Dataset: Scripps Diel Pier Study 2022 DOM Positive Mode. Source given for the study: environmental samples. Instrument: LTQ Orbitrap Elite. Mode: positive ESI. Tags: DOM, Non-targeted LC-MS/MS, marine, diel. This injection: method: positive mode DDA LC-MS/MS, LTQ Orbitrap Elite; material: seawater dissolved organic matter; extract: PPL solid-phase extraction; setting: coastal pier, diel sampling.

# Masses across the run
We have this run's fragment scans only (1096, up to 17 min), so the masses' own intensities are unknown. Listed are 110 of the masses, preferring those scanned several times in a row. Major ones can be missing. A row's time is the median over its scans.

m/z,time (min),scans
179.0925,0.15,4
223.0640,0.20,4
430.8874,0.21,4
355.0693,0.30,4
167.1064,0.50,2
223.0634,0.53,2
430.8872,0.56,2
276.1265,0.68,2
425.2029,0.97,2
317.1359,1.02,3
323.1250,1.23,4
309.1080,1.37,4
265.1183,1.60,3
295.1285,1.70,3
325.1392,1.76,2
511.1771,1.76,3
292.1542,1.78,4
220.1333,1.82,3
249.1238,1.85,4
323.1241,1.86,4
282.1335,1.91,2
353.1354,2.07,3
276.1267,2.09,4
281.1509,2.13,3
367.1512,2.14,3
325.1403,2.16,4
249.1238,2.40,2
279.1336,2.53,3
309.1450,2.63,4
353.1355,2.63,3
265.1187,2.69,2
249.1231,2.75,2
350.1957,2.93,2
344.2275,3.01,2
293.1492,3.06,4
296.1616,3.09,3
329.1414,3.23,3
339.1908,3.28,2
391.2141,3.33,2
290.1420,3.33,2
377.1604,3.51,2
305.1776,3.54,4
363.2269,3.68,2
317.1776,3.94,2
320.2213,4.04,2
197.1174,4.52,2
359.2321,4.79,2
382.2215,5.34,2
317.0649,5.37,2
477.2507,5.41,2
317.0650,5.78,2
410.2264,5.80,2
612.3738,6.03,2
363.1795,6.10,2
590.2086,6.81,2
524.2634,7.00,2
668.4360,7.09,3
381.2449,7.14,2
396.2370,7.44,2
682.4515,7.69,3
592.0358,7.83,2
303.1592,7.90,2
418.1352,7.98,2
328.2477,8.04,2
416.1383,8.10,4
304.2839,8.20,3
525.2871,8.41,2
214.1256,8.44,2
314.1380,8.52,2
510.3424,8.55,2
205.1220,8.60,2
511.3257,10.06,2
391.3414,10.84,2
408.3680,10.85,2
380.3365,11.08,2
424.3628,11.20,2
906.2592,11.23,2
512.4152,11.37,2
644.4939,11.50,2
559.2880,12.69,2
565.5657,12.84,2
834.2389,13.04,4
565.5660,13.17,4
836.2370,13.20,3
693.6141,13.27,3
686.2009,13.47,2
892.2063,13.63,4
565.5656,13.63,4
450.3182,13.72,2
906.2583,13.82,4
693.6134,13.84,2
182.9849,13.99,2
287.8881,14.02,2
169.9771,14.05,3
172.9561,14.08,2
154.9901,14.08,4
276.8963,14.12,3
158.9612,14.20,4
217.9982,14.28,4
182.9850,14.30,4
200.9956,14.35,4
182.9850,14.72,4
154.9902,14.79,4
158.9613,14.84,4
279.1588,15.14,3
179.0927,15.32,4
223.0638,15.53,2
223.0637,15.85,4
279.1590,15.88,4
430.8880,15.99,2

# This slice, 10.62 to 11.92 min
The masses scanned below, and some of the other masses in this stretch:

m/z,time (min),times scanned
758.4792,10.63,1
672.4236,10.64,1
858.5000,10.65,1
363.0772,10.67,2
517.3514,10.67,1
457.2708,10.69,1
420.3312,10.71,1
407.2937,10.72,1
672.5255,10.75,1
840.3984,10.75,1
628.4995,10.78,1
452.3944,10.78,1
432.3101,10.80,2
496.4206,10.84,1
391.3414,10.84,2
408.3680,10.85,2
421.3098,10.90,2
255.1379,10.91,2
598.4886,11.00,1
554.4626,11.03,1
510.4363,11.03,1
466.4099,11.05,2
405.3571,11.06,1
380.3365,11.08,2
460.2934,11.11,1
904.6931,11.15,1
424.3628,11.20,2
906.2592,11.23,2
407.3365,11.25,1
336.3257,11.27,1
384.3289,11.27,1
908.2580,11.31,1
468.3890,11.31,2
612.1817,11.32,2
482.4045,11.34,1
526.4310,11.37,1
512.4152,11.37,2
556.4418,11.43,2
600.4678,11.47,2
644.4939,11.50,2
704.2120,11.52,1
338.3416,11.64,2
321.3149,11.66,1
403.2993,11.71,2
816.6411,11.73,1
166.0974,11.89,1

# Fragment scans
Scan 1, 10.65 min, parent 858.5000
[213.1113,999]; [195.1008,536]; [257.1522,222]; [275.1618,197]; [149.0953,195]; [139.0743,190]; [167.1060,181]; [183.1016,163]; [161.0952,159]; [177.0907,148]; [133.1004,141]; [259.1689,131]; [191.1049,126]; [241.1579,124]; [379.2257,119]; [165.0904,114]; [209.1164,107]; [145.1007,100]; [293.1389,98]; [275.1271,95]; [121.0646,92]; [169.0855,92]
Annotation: Ion formula C47H72NO13+; adduct and structure open.
Annotated peaks:
121.0646: C8H9O+
133.1004: C10H13+
139.0743: C8H11O2+
145.1007: C11H13+
149.0953: C10H13O+
161.0952: C11H13O+
165.0904: C10H13O2+
167.1060: C10H15O2+
169.0855: C9H13O3+
177.0907: C11H13O2+
183.1016: C10H15O3+
195.1008: C11H15O3+
209.1164: C12H17O3+
213.1113: C11H17O4+
241.1579: C17H21O+
257.1522: C17H21O2+
259.1689: C17H23O2+
275.1271: C16H19O4+
379.2257: C25H31O3+

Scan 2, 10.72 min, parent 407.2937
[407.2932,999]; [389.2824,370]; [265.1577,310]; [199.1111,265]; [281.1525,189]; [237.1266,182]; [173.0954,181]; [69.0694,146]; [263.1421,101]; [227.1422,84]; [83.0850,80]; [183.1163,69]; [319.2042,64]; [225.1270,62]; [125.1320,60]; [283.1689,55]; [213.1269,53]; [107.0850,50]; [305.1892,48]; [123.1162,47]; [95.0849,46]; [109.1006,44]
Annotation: Ion formula C28H39O2+; adduct and structure open.
Annotated peaks:
69.0694: C5H9+
83.0850: C6H11+
95.0849: C7H11+
107.0850: C8H11+
109.1006: C8H13+
123.1162: C9H15+
125.1320: C9H17+
173.0954: C12H13O+
183.1163: C14H15+
199.1111: C14H15O+
213.1269: C15H17O+
225.1270: C16H17O+
227.1422: C16H19O+
237.1266: C17H17O+
263.1421: C19H19O+
265.1577: C19H21O+
281.1525: C19H21O2+
283.1689: C19H23O2+
305.1892: C22H25O+
319.2042: C23H27O+ (C5H12O lost)
389.2824: C28H37O+ (H2O lost)
407.2932: precursor

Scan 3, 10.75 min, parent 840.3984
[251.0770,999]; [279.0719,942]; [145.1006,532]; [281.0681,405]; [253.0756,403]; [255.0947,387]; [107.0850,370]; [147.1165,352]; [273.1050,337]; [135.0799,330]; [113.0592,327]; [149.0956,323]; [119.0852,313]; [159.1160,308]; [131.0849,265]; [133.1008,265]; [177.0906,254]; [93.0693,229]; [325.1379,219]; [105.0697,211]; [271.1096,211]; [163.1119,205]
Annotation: Low-mass fragments fit 159.1160 C12H15+, 149.0956 C10H13O+, 147.1165 C11H15+, 145.1006 C11H13+, 135.0799 C9H11O+, 133.1008 C10H13+, 131.0849 C10H11+, 119.0852 C9H11+, 113.0592 C6H9O2+, 107.0850 C8H11+, 105.0697 C8H9+, 93.0693 C7H9+. Formula: undetermined. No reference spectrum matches.

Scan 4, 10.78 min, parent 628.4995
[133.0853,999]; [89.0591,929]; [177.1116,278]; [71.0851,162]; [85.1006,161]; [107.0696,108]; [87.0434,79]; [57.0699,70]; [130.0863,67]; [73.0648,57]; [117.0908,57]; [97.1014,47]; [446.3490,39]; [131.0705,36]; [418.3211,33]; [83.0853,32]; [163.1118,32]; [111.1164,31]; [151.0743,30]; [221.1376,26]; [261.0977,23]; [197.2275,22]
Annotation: Ion formula C32H70NO10+; adduct and structure open. Class: Organooxygen compounds.
Annotated peaks:
57.0699: C4H9+
71.0851: C5H11+
73.0648: C4H9O+
85.1006: C6H13+
87.0434: C4H7O2+
89.0591: C4H9O2+
97.1014: C7H13+
107.0696: C4H11O3+
117.0908: C6H13O2+
133.0853: C6H13O3+
177.1116: C8H17O4+

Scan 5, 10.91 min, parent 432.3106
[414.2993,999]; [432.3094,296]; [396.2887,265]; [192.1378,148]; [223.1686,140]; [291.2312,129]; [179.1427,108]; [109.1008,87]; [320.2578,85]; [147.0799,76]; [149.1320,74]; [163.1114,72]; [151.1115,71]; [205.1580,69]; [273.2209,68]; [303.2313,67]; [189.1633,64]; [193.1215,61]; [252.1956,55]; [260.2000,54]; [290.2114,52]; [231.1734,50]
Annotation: Ion formula C26H42NO4+; adduct and structure open.
Annotated peaks:
109.1008: C8H13+
147.0799: C10H11O+
149.1320: C11H17+
151.1115: C10H15O+
163.1114: C11H15O+
179.1427: C12H19O+
189.1633: C14H21+
192.1378: C12H18NO+
193.1215: C12H17O2+
205.1580: C14H21O+
223.1686: C14H23O2+
231.1734: C16H23O+
252.1956: C15H26NO2+
260.2000: C17H26NO+
273.2209: C19H29O+
291.2312: C19H31O2+
303.2313: C20H31O2+
320.2578: C20H34NO2+
396.2887: C26H38NO2+ (2 H2O lost)
414.2993: C26H40NO3+ (H2O lost)
432.3094: precursor

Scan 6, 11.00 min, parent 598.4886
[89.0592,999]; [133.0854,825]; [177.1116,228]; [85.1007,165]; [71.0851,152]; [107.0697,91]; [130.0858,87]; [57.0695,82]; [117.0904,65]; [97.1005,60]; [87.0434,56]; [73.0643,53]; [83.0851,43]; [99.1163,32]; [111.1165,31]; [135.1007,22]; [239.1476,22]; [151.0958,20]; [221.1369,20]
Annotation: Ion formula C31H68NO9+; adduct and structure open. Class: Organooxygen compounds.
Annotated peaks:
57.0695: C4H9+
71.0851: C5H11+
73.0643: C4H9O+
83.0851: C6H11+
85.1007: C6H13+
87.0434: C4H7O2+
97.1005: C7H13+
107.0697: C4H11O3+
117.0904: C6H13O2+

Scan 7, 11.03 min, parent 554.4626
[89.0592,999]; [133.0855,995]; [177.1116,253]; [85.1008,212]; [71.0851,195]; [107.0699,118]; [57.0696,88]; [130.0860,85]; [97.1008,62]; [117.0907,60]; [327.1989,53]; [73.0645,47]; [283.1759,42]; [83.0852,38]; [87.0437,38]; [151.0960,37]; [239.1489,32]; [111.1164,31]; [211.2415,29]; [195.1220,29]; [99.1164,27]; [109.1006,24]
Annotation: Ion formula C29H64NO8+; adduct and structure open. Class: Organooxygen compounds.
Annotated peaks:
57.0696: C4H9+
71.0851: C5H11+
73.0645: C4H9O+
85.1008: C6H13+
97.1008: C7H13+
107.0699: C4H11O3+
117.0907: C6H13O2+
327.1989: C14H31O8+

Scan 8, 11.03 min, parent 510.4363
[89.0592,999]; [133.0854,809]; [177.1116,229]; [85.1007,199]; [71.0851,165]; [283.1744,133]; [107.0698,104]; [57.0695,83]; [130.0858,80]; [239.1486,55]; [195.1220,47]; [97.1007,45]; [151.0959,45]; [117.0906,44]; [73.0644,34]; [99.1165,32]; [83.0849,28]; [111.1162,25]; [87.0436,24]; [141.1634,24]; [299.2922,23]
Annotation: Likely formula C27H56O7 ([M+NH4]+, ion C27H60NO7+). Class: Organooxygen compounds.
Chance of each structure for C27H56O7 [M+NH4]+:
CCCCCCCCCCCCCCCOCCOCCOCCOCCOCCOCCO: 50%
none of these: 50%
Annotated peaks:
57.0695: C4H9+
71.0851: C5H11+
85.1007: C6H13+
97.1007: C7H13+
107.0698: C4H11O3+
117.0906: C6H13O2+
151.0959: C6H15O4+
195.1220: C8H19O5+
239.1486: C10H23O6+
283.1744: C12H27O7+

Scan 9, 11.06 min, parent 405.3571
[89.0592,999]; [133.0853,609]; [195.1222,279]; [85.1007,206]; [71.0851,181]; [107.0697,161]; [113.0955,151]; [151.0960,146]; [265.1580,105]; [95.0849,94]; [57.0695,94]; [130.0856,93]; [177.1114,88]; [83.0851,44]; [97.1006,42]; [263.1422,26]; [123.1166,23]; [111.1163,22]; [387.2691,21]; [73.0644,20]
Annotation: Likely formula C23H48O5 ([M+H]+, ion C23H49O5+). Class: Organooxygen compounds.
Annotated peaks:
57.0695: C4H9+
71.0851: C5H11+
83.0851: C6H11+
85.1007: C6H13+
95.0849: C7H11+
97.1006: C7H13+
107.0697: C4H11O3+
113.0955: C7H13O+
151.0960: C6H15O4+
195.1222: C8H19O5+

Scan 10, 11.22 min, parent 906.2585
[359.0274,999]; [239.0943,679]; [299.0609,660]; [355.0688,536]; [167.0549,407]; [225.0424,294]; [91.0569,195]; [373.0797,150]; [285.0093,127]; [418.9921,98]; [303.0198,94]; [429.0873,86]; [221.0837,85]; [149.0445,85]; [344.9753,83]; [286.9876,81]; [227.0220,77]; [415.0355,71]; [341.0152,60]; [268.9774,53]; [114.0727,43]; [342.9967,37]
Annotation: Reads as siloxane background ion.

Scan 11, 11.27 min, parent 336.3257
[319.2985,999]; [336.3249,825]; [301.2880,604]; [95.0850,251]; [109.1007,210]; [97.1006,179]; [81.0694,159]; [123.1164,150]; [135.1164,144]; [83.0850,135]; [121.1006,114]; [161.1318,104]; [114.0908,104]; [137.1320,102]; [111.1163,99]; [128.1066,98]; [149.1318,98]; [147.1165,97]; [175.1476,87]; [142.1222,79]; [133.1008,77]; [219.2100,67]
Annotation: Ion formula C22H42NO+; adduct and structure open.
Annotated peaks:
81.0694: C6H9+
83.0850: C6H11+
95.0850: C7H11+
97.1006: C7H13+
109.1007: C8H13+
111.1163: C8H15+
114.0908: C6H12NO+
121.1006: C9H13+
123.1164: C9H15+
128.1066: C7H14NO+
133.1008: C10H13+
135.1164: C10H15+
137.1320: C10H17+
142.1222: C8H16NO+
147.1165: C11H15+
149.1318: C11H17+
161.1318: C12H17+
175.1476: C13H19+
219.2100: C16H27+
301.2880: C22H37+ (H2O + NH3 lost)
319.2985: C22H39O+ (NH3 lost)
336.3249: precursor

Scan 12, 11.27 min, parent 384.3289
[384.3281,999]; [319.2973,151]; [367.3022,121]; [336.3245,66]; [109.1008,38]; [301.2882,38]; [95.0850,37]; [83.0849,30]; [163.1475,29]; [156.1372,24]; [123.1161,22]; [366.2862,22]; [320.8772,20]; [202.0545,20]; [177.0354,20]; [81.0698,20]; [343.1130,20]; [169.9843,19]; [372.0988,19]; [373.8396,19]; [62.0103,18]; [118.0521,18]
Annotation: Ion formula probably C23H46NOS+.
Annotated peaks:
81.0698: C6H9+
83.0849: C6H11+
95.0850: C7H11+
109.1008: C8H13+
123.1161: C9H15+
156.1372: C9H18NO+
163.1475: C12H19+
301.2882: C22H37+
319.2973: C22H39O+
336.3245: C22H42NO+ (CH4S lost)
367.3022: C23H43OS+ (NH3 lost)
384.3281: precursor

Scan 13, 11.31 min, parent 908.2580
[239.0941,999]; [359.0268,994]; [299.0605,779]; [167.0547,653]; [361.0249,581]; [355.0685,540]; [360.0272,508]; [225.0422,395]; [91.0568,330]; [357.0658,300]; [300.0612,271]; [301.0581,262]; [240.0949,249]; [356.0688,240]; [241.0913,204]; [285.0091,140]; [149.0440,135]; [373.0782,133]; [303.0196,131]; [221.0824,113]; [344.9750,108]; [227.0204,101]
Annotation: Reads as siloxane background ion.

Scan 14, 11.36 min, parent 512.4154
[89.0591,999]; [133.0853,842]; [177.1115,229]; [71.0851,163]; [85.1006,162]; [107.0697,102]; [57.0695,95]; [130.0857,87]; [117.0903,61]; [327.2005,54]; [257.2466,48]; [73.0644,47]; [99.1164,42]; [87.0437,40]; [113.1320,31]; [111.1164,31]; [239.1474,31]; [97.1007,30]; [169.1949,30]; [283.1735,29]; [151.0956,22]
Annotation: Ion formula C26H58NO8+; adduct and structure open. Class: Organooxygen compounds.
Annotated peaks:
57.0695: C4H9+
71.0851: C5H11+
73.0644: C4H9O+
85.1006: C6H13+
87.0437: C4H7O2+
89.0591: C4H9O2+
99.1164: C7H15+
107.0697: C4H11O3+
117.0903: C6H13O2+
133.0853: C6H13O3+
177.1115: C8H17O4+
257.2466: C16H33O2+
327.2005: C14H31O8+

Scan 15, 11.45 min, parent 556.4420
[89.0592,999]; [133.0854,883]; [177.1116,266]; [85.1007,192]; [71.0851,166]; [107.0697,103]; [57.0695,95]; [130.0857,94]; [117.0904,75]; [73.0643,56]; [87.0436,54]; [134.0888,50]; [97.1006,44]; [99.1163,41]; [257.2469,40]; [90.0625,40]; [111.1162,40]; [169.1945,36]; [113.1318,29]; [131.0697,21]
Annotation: Ion formula C28H62NO9+; adduct and structure open. Class: Organooxygen compounds.
Annotated peaks:
57.0695: C4H9+
71.0851: C5H11+
73.0643: C4H9O+
85.1007: C6H13+
87.0436: C4H7O2+
89.0592: C4H9O2+
97.1006: C7H13+
99.1163: C7H15+
107.0697: C4H11O3+
117.0904: C6H13O2+
133.0854: C6H13O3+
177.1116: C8H17O4+
257.2469: C16H33O2+

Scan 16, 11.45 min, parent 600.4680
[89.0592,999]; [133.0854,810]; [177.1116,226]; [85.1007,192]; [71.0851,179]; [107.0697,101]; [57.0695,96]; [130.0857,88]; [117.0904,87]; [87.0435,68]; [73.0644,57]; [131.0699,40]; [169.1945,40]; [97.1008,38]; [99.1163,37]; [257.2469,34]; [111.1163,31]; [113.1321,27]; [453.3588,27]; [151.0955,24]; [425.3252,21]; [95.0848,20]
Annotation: Ion formula C30H66NO10+; adduct and structure open. Class: Organooxygen compounds.
Annotated peaks:
57.0695: C4H9+
71.0851: C5H11+
73.0644: C4H9O+
85.1007: C6H13+
87.0435: C4H7O2+
89.0592: C4H9O2+
107.0697: C4H11O3+
117.0904: C6H13O2+
133.0854: C6H13O3+
177.1116: C8H17O4+

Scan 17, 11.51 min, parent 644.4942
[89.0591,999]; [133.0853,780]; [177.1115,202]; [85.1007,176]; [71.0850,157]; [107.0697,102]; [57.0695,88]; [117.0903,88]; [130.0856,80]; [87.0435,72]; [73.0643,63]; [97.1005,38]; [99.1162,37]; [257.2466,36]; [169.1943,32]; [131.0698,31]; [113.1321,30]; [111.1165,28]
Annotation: Likely formula C32H66O11 ([M+NH4]+, ion C32H70NO11+). Class: Organooxygen compounds.
Chance of each structure for C32H66O11 [M+NH4]+:
CCCCCCCCCCCCOCCOCCOCCOCCOCCOCCOCCOCCOCCOCCO: 53%
none of these: 47%
Annotated peaks:
57.0695: C4H9+
71.0850: C5H11+
73.0643: C4H9O+
85.1007: C6H13+
87.0435: C4H7O2+
89.0591: C4H9O2+
107.0697: C4H11O3+
117.0903: C6H13O2+
133.0853: C6H13O3+
177.1115: C8H17O4+

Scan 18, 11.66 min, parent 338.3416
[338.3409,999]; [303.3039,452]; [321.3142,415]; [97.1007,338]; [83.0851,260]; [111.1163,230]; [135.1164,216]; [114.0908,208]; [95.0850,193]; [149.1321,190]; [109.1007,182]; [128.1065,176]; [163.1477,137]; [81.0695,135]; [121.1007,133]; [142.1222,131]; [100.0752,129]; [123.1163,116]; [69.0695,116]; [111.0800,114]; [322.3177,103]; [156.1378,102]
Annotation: Likely formula C22H43NO ([M+H]+, ion C22H44NO+). Class: Fatty Acyls.
Annotated peaks:
69.0695: C5H9+
81.0695: C6H9+
83.0851: C6H11+
95.0850: C7H11+
97.1007: C7H13+
100.0752: C5H10NO+
109.1007: C8H13+
111.0800: C7H11O+
111.1163: C8H15+
114.0908: C6H12NO+
121.1007: C9H13+
123.1163: C9H15+
128.1065: C7H14NO+
135.1164: C10H15+
142.1222: C8H16NO+
149.1321: C11H17+
156.1378: C9H18NO+
163.1477: C12H19+
303.3039: C22H39+ (H2O + NH3 lost)
321.3142: C22H41O+ (NH3 lost)
338.3409: precursor

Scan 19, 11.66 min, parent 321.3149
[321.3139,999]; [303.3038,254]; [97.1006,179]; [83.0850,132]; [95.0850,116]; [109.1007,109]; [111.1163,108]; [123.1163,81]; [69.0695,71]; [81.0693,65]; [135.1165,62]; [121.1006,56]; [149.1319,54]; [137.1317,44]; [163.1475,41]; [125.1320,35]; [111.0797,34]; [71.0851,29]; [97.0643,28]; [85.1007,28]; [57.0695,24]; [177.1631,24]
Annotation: Elutes with scan 18, and together they fit one molecule, C22H43NO, as [M+H]+ there and [M+H-NH3]+ here. The ion is then C22H41O+.
Annotated peaks:
57.0695: C4H9+
69.0695: C5H9+
71.0851: C5H11+
81.0693: C6H9+
83.0850: C6H11+
85.1007: C6H13+
95.0850: C7H11+
97.0643: C6H9O+
97.1006: C7H13+
109.1007: C8H13+
111.0797: C7H11O+
111.1163: C8H15+
121.1006: C9H13+
123.1163: C9H15+
125.1320: C9H17+
135.1165: C10H15+
137.1317: C10H17+
149.1319: C11H17+
163.1475: C12H19+
177.1631: C13H21+
303.3038: C22H39+ (H2O lost)
321.3139: precursor

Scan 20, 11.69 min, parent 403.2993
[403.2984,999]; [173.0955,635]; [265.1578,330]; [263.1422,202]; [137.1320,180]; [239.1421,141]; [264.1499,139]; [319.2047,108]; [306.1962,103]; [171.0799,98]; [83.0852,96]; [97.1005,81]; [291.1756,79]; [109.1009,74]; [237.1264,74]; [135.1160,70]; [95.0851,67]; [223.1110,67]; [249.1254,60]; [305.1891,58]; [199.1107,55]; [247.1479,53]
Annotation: Precursor ion composition C29H39O+; no structure assigned.
Annotated peaks:
83.0852: C6H11+
95.0851: C7H11+
97.1005: C7H13+
109.1009: C8H13+
135.1160: C10H15+
137.1320: C10H17+
171.0799: C12H11O+
173.0955: C12H13O+
199.1107: C14H15O+
223.1110: C16H15O+
237.1264: C17H17O+
239.1421: C17H19O+
247.1479: C19H19+
263.1422: C19H19O+
264.1499: C19H20O+•
265.1578: C19H21O+
305.1891: C22H25O+ (C7H14 lost)
306.1962: C22H26O+•
319.2047: C23H27O+ (C6H12 lost)
403.2984: precursor

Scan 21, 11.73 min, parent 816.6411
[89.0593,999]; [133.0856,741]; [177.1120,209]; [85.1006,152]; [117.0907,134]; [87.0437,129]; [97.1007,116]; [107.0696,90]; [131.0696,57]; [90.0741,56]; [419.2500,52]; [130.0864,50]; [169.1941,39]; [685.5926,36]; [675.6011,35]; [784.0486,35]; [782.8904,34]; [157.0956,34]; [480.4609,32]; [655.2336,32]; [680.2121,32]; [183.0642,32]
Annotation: Likely formula C42H86O13 ([M+NH4]+, ion C42H90NO13+). Class: Organooxygen compounds.
Annotated peaks:
85.1006: C6H13+
87.0437: C4H7O2+
89.0593: C4H9O2+
97.1007: C7H13+
107.0696: C4H11O3+
117.0907: C6H13O2+
131.0696: C6H11O3+
133.0856: C6H13O3+
177.1120: C8H17O4+

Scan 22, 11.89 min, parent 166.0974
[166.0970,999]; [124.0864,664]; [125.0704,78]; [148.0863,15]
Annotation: Likely formula C8H11N3O ([M+H]+, ion C8H12N3O+). Class: Organonitrogen compounds.
Chance of each structure for C8H11N3O [M+H]+:
N-(4,6-dimethylpyrimidin-2-yl)acetamide, CC(=O)Nc1nc(C)cc(C)n1: 5%
N-(2,5-dimethylpyrimidin-4-yl)acetamide, CC(=O)Nc1nc(C)ncc1C (in silico): 5%
none of these: 90%
Annotated peaks:
124.0864: C6H10N3+ (C2H2O lost)
125.0704: C6H9N2O+ (C2H3N lost)
166.0970: precursor

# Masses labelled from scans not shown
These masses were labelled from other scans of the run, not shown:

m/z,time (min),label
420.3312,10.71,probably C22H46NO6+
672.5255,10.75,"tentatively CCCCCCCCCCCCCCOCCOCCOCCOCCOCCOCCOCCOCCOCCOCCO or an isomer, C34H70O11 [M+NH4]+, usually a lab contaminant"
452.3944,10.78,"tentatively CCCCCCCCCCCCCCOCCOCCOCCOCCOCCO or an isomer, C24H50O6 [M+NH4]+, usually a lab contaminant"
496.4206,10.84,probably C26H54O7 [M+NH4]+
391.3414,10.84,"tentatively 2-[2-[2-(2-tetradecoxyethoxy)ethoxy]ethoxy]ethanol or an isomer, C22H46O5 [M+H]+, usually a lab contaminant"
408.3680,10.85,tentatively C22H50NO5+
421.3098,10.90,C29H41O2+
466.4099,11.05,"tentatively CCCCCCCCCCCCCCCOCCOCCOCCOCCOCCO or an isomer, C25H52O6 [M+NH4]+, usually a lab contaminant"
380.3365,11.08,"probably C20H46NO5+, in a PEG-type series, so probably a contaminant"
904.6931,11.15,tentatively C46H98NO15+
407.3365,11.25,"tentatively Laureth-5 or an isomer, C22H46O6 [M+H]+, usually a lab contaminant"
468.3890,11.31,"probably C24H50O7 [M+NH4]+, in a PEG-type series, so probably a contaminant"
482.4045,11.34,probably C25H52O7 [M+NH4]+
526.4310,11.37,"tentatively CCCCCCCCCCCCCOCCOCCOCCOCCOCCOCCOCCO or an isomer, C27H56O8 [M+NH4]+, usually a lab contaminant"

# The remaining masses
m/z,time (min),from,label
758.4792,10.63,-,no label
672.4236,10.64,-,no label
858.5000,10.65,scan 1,C47H72NO13+
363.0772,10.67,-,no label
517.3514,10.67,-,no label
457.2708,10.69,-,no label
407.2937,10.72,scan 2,C28H39O2+
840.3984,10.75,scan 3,no label
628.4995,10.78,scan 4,C32H70NO10+
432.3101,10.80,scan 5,C26H42NO4+
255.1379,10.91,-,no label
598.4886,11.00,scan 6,C31H68NO9+
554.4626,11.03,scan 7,C29H64NO8+
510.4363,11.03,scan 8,probably C27H56O7 [M+NH4]+
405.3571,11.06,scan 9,probably C23H48O5 [M+H]+
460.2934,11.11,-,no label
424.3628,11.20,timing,"probably [M+NH4]+ of the molecule that gives 407.3365 (tentatively Laureth-5 or an isomer), usually a lab contaminant"
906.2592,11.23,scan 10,probably a siloxane background ion
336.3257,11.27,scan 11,C22H42NO+
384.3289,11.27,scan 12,tentatively C23H46NOS+
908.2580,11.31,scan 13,probably a siloxane background ion
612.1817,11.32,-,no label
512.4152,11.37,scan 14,"C26H58NO8+, in a PEG-type series, so probably a contaminant"
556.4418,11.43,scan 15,"C28H62NO9+, in a PEG-type series, so probably a contaminant"
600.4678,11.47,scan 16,"C30H66NO10+, in a PEG-type series, so probably a contaminant"
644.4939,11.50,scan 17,"probably C32H66O11 [M+NH4]+, in a PEG-type series, so probably a contaminant"
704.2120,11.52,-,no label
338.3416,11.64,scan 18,probably C22H43NO [M+H]+
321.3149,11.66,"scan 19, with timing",probably [M+H-NH3]+ of the molecule that gives 338.3416 (C22H43NO)
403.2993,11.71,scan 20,C29H39O+
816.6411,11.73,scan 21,probably C42H86O13 [M+NH4]+
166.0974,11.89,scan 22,probably C8H11N3O [M+H]+

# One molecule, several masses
- At 11.25 min, 2 masses probably come from one molecule, tentatively Laureth-5 or an isomer (C22H46O6), usually a lab contaminant: 407.3365 [M+H]+ and 424.3628 [M+NH4]+.
- At 11.64 min, 2 masses probably come from one molecule, C22H43NO: 338.3416 [M+H]+ and 321.3149 [M+H-NH3]+.